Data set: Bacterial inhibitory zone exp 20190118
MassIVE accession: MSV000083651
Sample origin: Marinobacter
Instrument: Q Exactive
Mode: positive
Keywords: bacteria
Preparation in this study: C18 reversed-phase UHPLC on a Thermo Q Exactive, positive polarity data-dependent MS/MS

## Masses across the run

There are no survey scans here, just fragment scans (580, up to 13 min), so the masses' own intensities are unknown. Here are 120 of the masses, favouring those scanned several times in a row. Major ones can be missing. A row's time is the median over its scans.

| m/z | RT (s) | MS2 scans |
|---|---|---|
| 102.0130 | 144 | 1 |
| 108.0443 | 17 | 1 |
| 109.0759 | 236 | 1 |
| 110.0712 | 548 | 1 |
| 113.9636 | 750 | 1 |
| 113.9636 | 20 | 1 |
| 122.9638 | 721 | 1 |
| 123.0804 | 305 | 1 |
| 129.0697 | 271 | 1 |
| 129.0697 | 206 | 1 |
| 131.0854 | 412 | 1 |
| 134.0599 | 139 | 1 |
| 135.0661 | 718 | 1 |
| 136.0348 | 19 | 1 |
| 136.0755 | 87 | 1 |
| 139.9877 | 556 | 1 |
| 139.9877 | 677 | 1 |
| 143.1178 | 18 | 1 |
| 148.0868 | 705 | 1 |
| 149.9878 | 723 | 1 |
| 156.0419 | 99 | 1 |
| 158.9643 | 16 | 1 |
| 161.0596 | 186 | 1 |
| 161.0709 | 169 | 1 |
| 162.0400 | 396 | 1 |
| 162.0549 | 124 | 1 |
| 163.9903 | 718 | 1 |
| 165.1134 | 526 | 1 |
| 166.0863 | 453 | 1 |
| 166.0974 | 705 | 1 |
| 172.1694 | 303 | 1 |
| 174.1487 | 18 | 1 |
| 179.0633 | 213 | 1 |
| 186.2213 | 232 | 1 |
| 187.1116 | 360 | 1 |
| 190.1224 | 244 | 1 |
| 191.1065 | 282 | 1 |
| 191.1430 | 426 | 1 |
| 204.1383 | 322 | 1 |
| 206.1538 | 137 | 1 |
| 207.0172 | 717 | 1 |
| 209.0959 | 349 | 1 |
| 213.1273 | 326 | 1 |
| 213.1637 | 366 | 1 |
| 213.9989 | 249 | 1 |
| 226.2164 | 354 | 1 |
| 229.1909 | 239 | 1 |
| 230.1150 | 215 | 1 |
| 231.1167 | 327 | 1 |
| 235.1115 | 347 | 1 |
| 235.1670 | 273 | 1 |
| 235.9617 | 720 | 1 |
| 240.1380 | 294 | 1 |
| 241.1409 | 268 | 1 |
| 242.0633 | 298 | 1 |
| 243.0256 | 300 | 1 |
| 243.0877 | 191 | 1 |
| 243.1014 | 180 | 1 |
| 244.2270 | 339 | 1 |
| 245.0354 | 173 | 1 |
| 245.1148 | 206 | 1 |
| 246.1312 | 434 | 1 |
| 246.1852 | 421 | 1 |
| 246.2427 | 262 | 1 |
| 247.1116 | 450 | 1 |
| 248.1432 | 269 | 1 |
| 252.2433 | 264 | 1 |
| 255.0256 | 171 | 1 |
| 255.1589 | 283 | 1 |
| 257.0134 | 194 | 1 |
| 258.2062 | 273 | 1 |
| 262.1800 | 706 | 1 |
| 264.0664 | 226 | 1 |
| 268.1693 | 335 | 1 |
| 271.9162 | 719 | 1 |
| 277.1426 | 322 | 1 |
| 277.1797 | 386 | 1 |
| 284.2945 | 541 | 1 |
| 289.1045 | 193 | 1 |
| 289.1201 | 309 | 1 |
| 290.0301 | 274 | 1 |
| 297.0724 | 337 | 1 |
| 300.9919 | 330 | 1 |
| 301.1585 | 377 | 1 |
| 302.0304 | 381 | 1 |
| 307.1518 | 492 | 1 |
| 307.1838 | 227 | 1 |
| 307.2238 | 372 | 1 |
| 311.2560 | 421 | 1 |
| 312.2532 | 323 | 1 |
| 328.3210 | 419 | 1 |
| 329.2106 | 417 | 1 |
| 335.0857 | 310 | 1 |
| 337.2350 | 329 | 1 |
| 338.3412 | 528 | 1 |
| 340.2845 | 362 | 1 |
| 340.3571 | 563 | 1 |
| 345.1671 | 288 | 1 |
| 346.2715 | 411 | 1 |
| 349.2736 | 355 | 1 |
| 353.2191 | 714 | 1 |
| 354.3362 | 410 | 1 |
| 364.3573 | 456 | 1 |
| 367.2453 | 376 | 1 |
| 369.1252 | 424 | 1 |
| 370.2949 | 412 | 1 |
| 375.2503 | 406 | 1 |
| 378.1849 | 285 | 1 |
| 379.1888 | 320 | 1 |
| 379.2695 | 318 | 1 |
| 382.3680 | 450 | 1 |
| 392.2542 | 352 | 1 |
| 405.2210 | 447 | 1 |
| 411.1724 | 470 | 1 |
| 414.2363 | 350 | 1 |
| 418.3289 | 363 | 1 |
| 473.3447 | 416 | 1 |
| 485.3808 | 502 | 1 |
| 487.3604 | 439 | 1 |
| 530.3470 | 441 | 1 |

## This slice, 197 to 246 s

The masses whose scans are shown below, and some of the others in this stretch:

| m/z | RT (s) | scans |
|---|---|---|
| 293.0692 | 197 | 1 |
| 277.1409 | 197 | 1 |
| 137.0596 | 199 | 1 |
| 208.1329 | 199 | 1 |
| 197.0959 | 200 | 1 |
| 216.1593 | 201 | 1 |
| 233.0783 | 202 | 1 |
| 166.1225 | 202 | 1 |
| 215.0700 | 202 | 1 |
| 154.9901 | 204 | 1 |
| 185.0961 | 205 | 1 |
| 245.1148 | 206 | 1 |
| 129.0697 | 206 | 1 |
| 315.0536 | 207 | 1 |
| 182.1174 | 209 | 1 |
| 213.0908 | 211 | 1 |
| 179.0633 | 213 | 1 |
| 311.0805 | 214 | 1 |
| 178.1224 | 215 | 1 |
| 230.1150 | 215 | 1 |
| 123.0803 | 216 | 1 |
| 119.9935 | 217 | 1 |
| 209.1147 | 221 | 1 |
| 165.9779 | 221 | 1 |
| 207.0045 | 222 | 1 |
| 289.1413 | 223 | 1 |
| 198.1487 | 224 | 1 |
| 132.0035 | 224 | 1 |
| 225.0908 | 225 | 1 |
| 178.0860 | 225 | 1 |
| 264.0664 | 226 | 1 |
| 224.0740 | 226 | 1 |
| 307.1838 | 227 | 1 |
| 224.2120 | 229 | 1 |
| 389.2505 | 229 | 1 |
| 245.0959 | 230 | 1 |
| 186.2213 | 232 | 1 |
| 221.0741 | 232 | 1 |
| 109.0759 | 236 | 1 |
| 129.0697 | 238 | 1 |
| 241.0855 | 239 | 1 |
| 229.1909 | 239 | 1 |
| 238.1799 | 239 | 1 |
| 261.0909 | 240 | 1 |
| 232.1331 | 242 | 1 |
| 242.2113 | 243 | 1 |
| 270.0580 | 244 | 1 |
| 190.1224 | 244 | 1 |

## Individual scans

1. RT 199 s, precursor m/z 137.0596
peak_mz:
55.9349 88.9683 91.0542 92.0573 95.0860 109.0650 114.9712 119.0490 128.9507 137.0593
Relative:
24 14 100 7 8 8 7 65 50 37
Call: Ion formula probably C8H9O2+. This spectrum alone may not be enough to confirm it. Estimated probability 0.80.
Ranked candidates for C8H8O2 [M+H]+:
- Phenylacetic acid, O=C(O)Cc1ccccc1 50%
- 2'-Hydroxyacetophenone, CC(=O)c1ccccc1O 3%
- 3,4-Dihydroxystyrene, C=Cc1ccc(O)c(O)c1 3%
- something else 44%
Fragment ions:
- 137.0593 C8H9O2+ precursor
- 119.0490 C8H7O+ (loss of H2O)
- 109.0650 C7H9O+ (loss of CO)
- 91.0542 C7H7+ (loss of CH2O2)

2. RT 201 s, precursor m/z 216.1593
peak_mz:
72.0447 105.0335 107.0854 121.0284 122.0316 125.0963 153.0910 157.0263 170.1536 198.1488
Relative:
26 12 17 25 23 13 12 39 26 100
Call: Ion C11H22NO3+, likely [M+H]+ of C11H21NO3; structure open. Estimated probability 0.72.
Ranked candidates for C11H21NO3 [M+H]+:
- CN(C)C(=O)CCCCCCCC(=O)O (in silico) 19%
- something else 81%
Fragment ions:
- 198.1488 C11H20NO2+ (loss of H2O)
- 170.1536 C10H20NO+ (loss of CH2O2)
- 153.0910 C9H13O2+
- 125.0963 C8H13O+ (loss of C3H9NO2)
- 107.0854 C8H11+
- 105.0335 C7H5O+
- 72.0447 C3H6NO+

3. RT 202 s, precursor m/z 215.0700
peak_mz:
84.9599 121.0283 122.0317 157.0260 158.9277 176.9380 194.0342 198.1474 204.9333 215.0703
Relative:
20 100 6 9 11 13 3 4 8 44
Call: Ion C13H11O3+, likely [M+H]+ of C13H10O3; structure open. Estimated probability 0.98.
Ranked candidates for C13H10O3 [M+H]+:
- Phenyl salicylate, O=C(Oc1ccccc1)c1ccccc1O 22%
- 4,4'-Dihydroxybenzophenone, O=C(c1ccc(O)cc1)c1ccc(O)cc1 19%
- 2,4'-Dihydroxybenzophenone, O=C(c1ccc(O)cc1)c1ccccc1O 12%
- 2,2'-Dihydroxybenzophenone, O=C(c1ccccc1O)c1ccccc1O 8%
- something else 39%
Fragment ions:
- 215.0703 C13H11O3+ precursor
- 121.0283 C7H5O2+ (loss of C6H6O)

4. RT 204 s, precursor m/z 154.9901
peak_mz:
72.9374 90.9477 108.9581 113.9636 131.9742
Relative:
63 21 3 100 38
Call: Reads as inorganic or metal-containing ion. Estimated probability 0.80.

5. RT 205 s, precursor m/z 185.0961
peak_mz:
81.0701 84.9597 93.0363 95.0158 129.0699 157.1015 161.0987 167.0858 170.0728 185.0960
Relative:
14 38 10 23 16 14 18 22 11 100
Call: Ion formula probably C13H13O+. May be an in-source fragment.

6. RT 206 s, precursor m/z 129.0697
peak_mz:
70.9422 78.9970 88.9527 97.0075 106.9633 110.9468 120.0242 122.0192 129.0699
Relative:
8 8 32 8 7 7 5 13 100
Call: Ion formula probably C10H9+.

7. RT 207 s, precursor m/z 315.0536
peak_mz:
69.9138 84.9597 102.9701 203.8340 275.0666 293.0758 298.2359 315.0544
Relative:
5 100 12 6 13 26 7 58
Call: Reads as inorganic or metal-containing ion. Estimated probability 0.65.

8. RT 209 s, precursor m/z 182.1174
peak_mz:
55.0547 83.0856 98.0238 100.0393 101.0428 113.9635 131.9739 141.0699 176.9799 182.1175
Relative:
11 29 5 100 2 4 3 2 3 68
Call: Ion C10H16NO2+, likely [M+H]+ of C10H15NO2; structure open. Estimated probability 0.91.
Ranked candidates for C10H15NO2 [M+H]+:
- O=CC=CC(=O)NC1CCCCC1 (in silico) 14%
- something else 86%
Fragment ions:
- 182.1175 C10H16NO2+ precursor
- 100.0393 C4H6NO2+ (loss of C6H10)
- 98.0238 C4H4NO2+ (loss of C6H12)
- 83.0856 C6H11+ (loss of C4H5NO2)
- 55.0547 C4H7+

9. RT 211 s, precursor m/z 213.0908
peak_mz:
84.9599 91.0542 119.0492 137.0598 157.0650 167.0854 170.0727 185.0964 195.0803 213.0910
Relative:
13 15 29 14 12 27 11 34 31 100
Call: Composition C14H13O2+; not identified further. Estimated probability 1.00.
Fragment ions:
- 213.0910 C14H13O2+ precursor
- 195.0803 C14H11O+ (loss of H2O)
- 185.0964 C13H13O+ (loss of CO)
- 170.0727 C12H10O+•
- 167.0854 C13H11+ (loss of CH2O2)
- 157.0650 C11H9O+ (loss of C3H4O)
- 137.0598 C8H9O2+ (loss of C6H4)
- 119.0492 C8H7O+ (loss of C6H6O)
- 91.0542 C7H7+

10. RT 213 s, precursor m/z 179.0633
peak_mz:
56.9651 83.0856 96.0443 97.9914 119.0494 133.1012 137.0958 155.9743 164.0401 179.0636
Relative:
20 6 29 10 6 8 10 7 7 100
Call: Not annotated.

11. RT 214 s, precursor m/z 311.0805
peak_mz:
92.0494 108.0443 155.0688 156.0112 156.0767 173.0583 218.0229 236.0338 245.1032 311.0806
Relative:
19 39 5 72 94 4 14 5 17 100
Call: Sulfadimethoxine, C12H14N4O4S, [M+H]+, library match (level 2). SMILES COc1cc(NS(=O)(=O)c2ccc(N)cc2)nc(OC)n1 The isomer Sulfadoxine (COc1ncnc(NS(=O)(=O)c2ccc(N)cc2)c1OC) fits about as well.
Fragment ions:
- 311.0806 C12H15N4O4S+ precursor
- 245.1032 C12H13N4O2+ (loss of H2O2S)
- 218.0229 C6H8N3O4S+ (loss of C6H7N)
- 156.0767 C6H10N3O2+
- 156.0112 C6H6NO2S+
- 108.0443 C6H6NO+
- 92.0494 C6H6N+

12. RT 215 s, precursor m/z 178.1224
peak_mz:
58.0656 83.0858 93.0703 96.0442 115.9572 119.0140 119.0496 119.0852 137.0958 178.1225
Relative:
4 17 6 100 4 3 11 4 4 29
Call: Ion C11H16NO+, likely [M+H]+ of C11H15NO; structure open. Estimated probability 0.74.
Fragment ions:
- 178.1225 C11H16NO+ precursor
- 119.0496 C8H7O+ (loss of C3H9N)
- 96.0442 C5H6NO+ (loss of C6H10)
- 93.0703 C7H9+ (loss of C4H7NO)
- 83.0858 C6H11+ (loss of C5H5NO)

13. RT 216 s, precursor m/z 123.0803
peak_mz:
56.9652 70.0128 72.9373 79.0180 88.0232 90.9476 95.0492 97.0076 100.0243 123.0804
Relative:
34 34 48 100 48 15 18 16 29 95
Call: Ion C8H11O+, likely [M+H]+ of C8H10O; structure open.

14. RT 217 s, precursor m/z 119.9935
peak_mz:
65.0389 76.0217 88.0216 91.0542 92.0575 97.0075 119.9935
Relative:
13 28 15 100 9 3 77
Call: Unassigned.

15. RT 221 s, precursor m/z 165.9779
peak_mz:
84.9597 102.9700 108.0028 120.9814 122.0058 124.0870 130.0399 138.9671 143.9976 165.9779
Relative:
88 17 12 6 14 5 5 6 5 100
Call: Reads as inorganic or metal-containing ion. Estimated probability 0.80.

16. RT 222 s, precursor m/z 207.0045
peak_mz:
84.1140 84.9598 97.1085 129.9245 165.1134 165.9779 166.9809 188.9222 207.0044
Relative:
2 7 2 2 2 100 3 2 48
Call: Ion formula probably C9H7N2S2+. Estimated probability 0.51.
Fragment ions:
- 207.0044 C9H7N2S2+ precursor
- 165.9779 C7H4NS2+ (loss of C2H3N)

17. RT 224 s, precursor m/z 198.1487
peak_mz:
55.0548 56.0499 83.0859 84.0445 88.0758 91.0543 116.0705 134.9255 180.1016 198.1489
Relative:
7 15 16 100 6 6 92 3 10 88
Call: Composition C11H20NO2+; not identified further. Estimated probability 1.00.
Fragment ions:
- 198.1489 C11H20NO2+ precursor
- 116.0705 C5H10NO2+ (loss of C6H10)
- 91.0543 C7H7+
- 88.0758 C4H10NO+
- 84.0445 C4H6NO+
- 83.0859 C6H11+
- 56.0499 C3H6N+
- 55.0548 C4H7+

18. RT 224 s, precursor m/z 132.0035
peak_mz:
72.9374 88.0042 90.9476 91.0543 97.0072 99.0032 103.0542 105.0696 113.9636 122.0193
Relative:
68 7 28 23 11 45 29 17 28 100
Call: No annotation.

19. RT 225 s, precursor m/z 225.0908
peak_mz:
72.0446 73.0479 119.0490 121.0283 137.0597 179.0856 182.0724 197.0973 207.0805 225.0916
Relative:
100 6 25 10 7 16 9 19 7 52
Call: Ion C15H13O2+, likely [M+H]+ of C15H12O2; structure open.

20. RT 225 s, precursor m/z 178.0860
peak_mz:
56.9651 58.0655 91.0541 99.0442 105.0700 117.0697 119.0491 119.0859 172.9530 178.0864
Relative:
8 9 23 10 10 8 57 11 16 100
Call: Composition C10H12NO2+; not identified further. Estimated probability 0.99.
Fragment ions:
- 178.0864 C10H12NO2+ precursor
- 119.0859 C9H11+ (loss of CHNO2)
- 119.0491 C8H7O+ (loss of C2H5NO)
- 117.0697 C9H9+ (loss of CH3NO2)
- 105.0700 C8H9+ (loss of C2H3NO2)
- 99.0442 C5H7O2+ (loss of C5H5N)
- 91.0541 C7H7+ (loss of C3H5NO2)
- 58.0655 C3H8N+

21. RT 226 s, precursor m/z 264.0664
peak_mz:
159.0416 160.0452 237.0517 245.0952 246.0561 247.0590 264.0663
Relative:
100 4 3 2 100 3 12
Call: Formula candidates: C11H15NNaO3S+ 0.18. Neutral losses: H2O to 246.0561.

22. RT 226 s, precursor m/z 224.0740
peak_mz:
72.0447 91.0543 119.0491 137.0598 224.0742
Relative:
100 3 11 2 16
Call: Ion formula probably C11H14NO2S+. Estimated probability 0.68.
Fragment ions:
- 224.0742 C11H14NO2S+ precursor
- 119.0491 C8H7O+
- 72.0447 C3H6NO+

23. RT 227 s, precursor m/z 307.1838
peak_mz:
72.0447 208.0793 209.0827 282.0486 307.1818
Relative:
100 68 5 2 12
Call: Ion formula probably C17H27N2OS+. This scan alone may not settle the call. Estimated probability 0.80.
Ranked candidates for C17H26N2OS [M+H]+:
- CN(CCNC(=O)C(S)Cc1ccccc1)C1CCCC1 11%
- CCC1CCc2c(sc(N)c2C(=O)NC2CCCCC2)C1 4%
- something else 85%
Fragment ions:
- 307.1818 C17H27N2OS+ precursor
- 208.0793 C11H14NOS+ (loss of C6H13N)
- 72.0447 C3H6NO+

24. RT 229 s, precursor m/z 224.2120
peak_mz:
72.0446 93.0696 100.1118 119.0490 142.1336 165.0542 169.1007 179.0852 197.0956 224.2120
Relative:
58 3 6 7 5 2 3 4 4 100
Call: By mass alone: 142.1336 C7H16N3+, 100.1118 C6H14N+, 93.0696 C7H9+.

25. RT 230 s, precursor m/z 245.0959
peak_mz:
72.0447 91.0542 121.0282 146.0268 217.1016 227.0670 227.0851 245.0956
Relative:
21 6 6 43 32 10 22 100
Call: Neutral losses: H2O to 227.0851, CO to 217.1016. By mass alone: 91.0542 C7H7+, 72.0447 C3H6NO+.

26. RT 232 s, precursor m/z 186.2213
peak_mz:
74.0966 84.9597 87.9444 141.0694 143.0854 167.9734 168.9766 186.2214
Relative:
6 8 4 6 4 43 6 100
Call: Ion formula probably C12H28N+.

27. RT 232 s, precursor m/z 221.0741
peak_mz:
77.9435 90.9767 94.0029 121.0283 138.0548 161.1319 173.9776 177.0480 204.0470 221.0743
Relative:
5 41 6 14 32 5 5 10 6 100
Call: Neutral losses: NH3 to 204.0470.

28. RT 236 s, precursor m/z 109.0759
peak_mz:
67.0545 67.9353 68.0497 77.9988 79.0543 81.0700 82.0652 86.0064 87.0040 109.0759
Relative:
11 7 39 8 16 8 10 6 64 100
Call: Composition C6H9N2+; not identified further.

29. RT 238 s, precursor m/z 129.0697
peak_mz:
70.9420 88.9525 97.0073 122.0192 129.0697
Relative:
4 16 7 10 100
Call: Ion formula probably C10H9+.

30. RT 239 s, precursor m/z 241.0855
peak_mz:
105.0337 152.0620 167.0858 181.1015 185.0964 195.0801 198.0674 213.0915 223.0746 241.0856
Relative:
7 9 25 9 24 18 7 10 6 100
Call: Composition C15H13O3+; not identified further. Estimated probability 1.00.
Fragment ions:
- 241.0856 C15H13O3+ precursor
- 223.0746 C15H11O2+ (loss of H2O)
- 213.0915 C14H13O2+ (loss of CO)
- 198.0674 C13H10O2+•
- 195.0801 C14H11O+ (loss of CH2O2)
- 185.0964 C13H13O+ (loss of C2O2)
- 167.0858 C13H11+ (loss of C2H2O3)
- 152.0620 C12H8+•
- 105.0337 C7H5O+

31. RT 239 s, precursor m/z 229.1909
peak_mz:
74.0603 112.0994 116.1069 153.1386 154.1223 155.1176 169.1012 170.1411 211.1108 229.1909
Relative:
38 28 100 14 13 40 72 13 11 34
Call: Composition C12H25N2O2+; not identified further. Estimated probability 0.95.
Fragment ions:
- 229.1909 C12H25N2O2+ precursor
- 155.1176 C8H15N2O+ (loss of C4H10O)
- 154.1223 C9H16NO+ (loss of C3H9NO)
- 153.1386 C9H17N2+ (loss of C3H8O2)
- 116.1069 C6H14NO+
- 74.0603 C3H8NO+

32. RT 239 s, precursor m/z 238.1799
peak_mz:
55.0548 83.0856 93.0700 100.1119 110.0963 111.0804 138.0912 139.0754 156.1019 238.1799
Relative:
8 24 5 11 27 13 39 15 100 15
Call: Composition C14H24NO2+; not identified further. Estimated probability 0.99.
Fragment ions:
- 238.1799 C14H24NO2+ precursor
- 156.1019 C8H14NO2+ (loss of C6H10)
- 139.0754 C8H11O2+ (loss of C6H13N)
- 138.0912 C8H12NO+
- 111.0804 C7H11O+
- 110.0963 C7H12N+
- 100.1119 C6H14N+
- 93.0700 C7H9+
- 83.0856 C6H11+
- 55.0548 C4H7+

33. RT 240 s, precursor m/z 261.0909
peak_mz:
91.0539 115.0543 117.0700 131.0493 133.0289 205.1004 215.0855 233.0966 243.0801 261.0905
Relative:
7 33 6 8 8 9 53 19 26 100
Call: Composition C18H13O2+; not identified further. Estimated probability 1.00.
Fragment ions:
- 261.0905 C18H13O2+ precursor
- 243.0801 C18H11O+ (loss of H2O)
- 233.0966 C17H13O+ (loss of CO)
- 215.0855 C17H11+ (loss of CH2O2)
- 205.1004 C16H13+ (loss of C2O2)
- 133.0289 C8H5O2+
- 131.0493 C9H7O+
- 115.0543 C9H7+
- 91.0539 C7H7+

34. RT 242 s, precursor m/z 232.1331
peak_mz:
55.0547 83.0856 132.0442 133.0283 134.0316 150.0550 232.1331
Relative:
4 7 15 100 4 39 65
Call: Ion C14H18NO2+, likely [M+H]+ of C14H17NO2; structure open. Estimated probability 0.99.
Ranked candidates for C14H17NO2 [M+H]+:
- 3-(cyclohexylamino)-3H-2-benzofuran-1-one, O=C1OC(NC2CCCCC2)c2ccccc21 31%
- 2-cyclohexyl-3-hydroxy-3H-isoindol-1-one, O=C1c2ccccc2C(O)N1C1CCCCC1 3%
- something else 66%
Fragment ions:
- 232.1331 C14H18NO2+ precursor
- 150.0550 C8H8NO2+ (loss of C6H10)
- 133.0283 C8H5O2+ (loss of C6H13N)
- 132.0442 C8H6NO+
- 83.0856 C6H11+

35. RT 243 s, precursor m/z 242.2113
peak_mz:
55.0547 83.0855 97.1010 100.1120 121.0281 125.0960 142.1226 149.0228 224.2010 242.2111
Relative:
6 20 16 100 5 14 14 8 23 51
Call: Ion C14H28NO2+, likely [M+H]+ of C14H27NO2; structure open. Estimated probability 0.92.
Ranked candidates for C14H27NO2 [M+H]+:
- O=C(CCCCCCCO)NC1CCCCC1 (in silico) 15%
- something else 85%
Fragment ions:
- 242.2111 C14H28NO2+ precursor
- 224.2010 C14H26NO+ (loss of H2O)
- 142.1226 C8H16NO+
- 125.0960 C8H13O+
- 100.1120 C6H14N+
- 97.1010 C7H13+
- 83.0855 C6H11+
- 55.0547 C4H7+

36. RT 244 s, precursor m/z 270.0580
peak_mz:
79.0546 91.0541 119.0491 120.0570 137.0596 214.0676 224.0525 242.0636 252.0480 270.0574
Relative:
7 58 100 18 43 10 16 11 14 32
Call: Ion C15H12NO2S+, likely [M+H]+ of C15H11NO2S; structure open. Estimated probability 0.95.
Ranked candidates for C15H11NO2S [M+H]+:
- O=C(COc1nc2ccccc2s1)c1ccccc1 (in silico) 9%
- 3-phenacyl-1,3-benzothiazol-2-one, O=C(Cn1c(=O)sc2ccccc21)c1ccccc1 5%
- something else 86%
Fragment ions:
- 270.0574 C15H12NO2S+ precursor
- 252.0480 C15H10NOS+ (loss of H2O)
- 242.0636 C14H12NOS+ (loss of CO)
- 224.0525 C14H10NS+ (loss of CH2O2)
- 214.0676 C13H12NS+ (loss of C2O2)
- 120.0570 C8H8O+•
- 119.0491 C8H7O+
- 91.0541 C7H7+
- 79.0546 C6H7+

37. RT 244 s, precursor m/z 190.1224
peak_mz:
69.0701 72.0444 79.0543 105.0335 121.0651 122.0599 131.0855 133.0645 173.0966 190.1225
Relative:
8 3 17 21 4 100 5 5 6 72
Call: Tentatively N-cyclopentylbenzamide, O=C(NC1CCCC1)c1ccccc1 (C12H15NO, [M+H]+). Estimated probability 0.64. Class: Benzene and substituted derivatives.
Ranked candidates for C12H15NO [M+H]+:
- N-cyclopentylbenzamide, O=C(NC1CCCC1)c1ccccc1 64%
- something else 36%
Fragment ions:
- 190.1225 C12H16NO+ precursor
- 173.0966 C12H13O+ (loss of NH3)
- 133.0645 C9H9O+ (loss of C3H7N)
- 131.0855 C10H11+ (loss of C2H5NO)
- 122.0599 C7H8NO+ (loss of C5H8)
- 105.0335 C7H5O+ (loss of C5H11N)
- 79.0543 C6H7+
- 69.0701 C5H9+

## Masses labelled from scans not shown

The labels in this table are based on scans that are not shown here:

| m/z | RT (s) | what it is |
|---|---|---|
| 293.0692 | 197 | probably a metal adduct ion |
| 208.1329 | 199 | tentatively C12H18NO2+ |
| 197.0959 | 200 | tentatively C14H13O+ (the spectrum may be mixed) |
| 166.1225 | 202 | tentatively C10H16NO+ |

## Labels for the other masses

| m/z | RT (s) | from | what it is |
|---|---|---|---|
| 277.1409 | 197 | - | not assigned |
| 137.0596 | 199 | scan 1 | tentatively C8H9O2+ |
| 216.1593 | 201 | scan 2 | probably C11H21NO3 [M+H]+ |
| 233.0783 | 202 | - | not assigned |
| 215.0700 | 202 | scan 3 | probably C13H10O3 [M+H]+ |
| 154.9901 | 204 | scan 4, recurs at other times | probably an inorganic or metal-containing ion (perhaps background, or a peak's tail) |
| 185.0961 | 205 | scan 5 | tentatively C13H13O+ |
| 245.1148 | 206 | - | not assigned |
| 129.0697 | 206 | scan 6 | tentatively C10H9+ |
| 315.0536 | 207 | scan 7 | probably an inorganic or metal-containing ion |
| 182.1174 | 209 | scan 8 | probably C10H15NO2 [M+H]+ |
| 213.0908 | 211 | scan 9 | C14H13O2+ |
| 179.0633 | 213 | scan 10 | not assigned |
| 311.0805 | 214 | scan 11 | putatively Sulfadimethoxine or an isomer, C12H14N4O4S [M+H]+, often an added standard |
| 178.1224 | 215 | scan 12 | probably C11H15NO [M+H]+ |
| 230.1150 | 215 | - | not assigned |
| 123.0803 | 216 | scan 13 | probably C8H10O [M+H]+ |
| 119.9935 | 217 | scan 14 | not assigned |
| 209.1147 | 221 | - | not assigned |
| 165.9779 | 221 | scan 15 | probably an inorganic or metal-containing ion |
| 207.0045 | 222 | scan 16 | tentatively C9H7N2S2+ |
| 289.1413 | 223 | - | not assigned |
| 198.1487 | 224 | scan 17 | C11H20NO2+ |
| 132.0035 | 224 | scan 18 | not assigned |
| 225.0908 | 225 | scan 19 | probably C15H12O2 [M+H]+ |
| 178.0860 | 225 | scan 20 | C10H12NO2+ |
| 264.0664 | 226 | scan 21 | not assigned |
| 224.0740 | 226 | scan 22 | tentatively C11H14NO2S+ |
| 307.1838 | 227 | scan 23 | tentatively C17H27N2OS+ |
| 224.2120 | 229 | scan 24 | not assigned |
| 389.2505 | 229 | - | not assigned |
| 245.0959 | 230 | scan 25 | not assigned |
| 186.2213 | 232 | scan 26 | tentatively C12H28N+ |
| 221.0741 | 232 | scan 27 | not assigned |
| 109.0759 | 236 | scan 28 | probably C6H9N2+ |
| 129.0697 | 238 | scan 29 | tentatively C10H9+ |
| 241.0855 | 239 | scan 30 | C15H13O3+ |
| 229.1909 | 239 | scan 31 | C12H25N2O2+ |
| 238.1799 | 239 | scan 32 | C14H24NO2+ |
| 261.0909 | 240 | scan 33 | C18H13O2+ |
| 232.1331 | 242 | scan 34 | probably C14H17NO2 [M+H]+ |
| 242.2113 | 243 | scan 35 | probably C14H27NO2 [M+H]+ |
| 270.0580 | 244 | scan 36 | probably C15H11NO2S [M+H]+ |
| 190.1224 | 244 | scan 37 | tentatively N-cyclopentylbenzamide, C12H15NO [M+H]+ |